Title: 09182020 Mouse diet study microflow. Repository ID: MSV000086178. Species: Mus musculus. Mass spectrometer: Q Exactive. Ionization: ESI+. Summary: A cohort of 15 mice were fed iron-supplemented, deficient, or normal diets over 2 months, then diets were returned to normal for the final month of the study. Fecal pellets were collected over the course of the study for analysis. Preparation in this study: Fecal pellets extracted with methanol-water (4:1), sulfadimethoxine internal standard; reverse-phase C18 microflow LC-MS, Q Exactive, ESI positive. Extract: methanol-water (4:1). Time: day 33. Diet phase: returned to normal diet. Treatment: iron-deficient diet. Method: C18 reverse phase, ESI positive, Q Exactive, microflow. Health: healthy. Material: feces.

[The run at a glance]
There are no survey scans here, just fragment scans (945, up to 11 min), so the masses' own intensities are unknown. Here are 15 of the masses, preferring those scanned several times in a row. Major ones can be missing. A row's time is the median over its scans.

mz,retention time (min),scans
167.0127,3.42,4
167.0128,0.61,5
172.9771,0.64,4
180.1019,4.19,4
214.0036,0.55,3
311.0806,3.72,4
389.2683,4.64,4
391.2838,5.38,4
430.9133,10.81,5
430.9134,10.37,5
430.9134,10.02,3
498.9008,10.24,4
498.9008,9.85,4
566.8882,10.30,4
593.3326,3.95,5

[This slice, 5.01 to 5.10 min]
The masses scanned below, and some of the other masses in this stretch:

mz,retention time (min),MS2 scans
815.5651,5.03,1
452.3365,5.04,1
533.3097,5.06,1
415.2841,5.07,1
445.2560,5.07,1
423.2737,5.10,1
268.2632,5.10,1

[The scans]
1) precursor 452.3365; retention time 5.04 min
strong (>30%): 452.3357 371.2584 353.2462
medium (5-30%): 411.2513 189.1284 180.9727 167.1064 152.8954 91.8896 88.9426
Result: Ion formula probably C26H46NO5+.

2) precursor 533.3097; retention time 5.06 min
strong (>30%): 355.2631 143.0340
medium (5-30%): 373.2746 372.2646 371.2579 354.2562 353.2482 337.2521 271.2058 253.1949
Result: [M+H]+ of C30H44O8; probably CC(CCC(=O)Oc1coc(CO)cc1=O)C1CCC2C3C(O)CC4CC(O)CCC4(C)C3CC(O)C12C or a near isomer. (p = 0.75). Class: Steroids and steroid derivatives.
Possible structures for C30H44O8 [M+H]+ (probability):
- CC(CCC(=O)Oc1coc(CO)cc1=O)C1CCC2C3C(O)CC4CC(O)CCC4(C)C3CC(O)C12C: 39%
- CC(CCC(=O)OCc1cc(=O)c(O)co1)C1CCC2C3C(O)CC4CC(O)CCC4(C)C3CC(O)C12C: 5%
- other: 56%
Peaks:
- 143.0340 C6H7O4+
- 253.1949 C19H25+
- 271.2058 C19H27O+
- 337.2521 C24H33O+
- 353.2482 C24H33O2+
- 354.2562 C24H34O2+•
- 355.2631 C24H35O2+
- 371.2579 C24H35O3+
- 373.2746 C24H37O3+

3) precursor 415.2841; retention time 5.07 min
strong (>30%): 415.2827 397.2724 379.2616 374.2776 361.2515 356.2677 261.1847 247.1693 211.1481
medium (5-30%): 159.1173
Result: Ion formula C26H39O4+; adduct and structure open. (p = 1.00).
Peaks:
- 159.1173 C12H15+
- 211.1481 C16H19+
- 247.1693 C16H23O2+
- 261.1847 C17H25O2+
- 415.2827 C26H39O4+ precursor

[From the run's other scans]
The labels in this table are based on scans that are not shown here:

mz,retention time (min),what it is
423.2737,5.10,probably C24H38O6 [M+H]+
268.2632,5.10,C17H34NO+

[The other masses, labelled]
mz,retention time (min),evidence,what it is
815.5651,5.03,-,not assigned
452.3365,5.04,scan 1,tentatively C26H46NO5+
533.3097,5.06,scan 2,"likely CC(CCC(=O)Oc1coc(CO)cc1=O)C1CCC2C3C(O)CC4CC(O)CCC4(C)C3CC(O)C12C or an isomer, C30H44O8 [M+H]+"
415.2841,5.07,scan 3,C26H39O4+
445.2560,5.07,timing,probably [M+Na]+ of the molecule that gives 423.2737 (C24H38O6)

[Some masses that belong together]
- At 5.10 min, 2 masses probably come from one molecule, C24H38O6: 423.2737 [M+H]+ and 445.2560 [M+Na]+.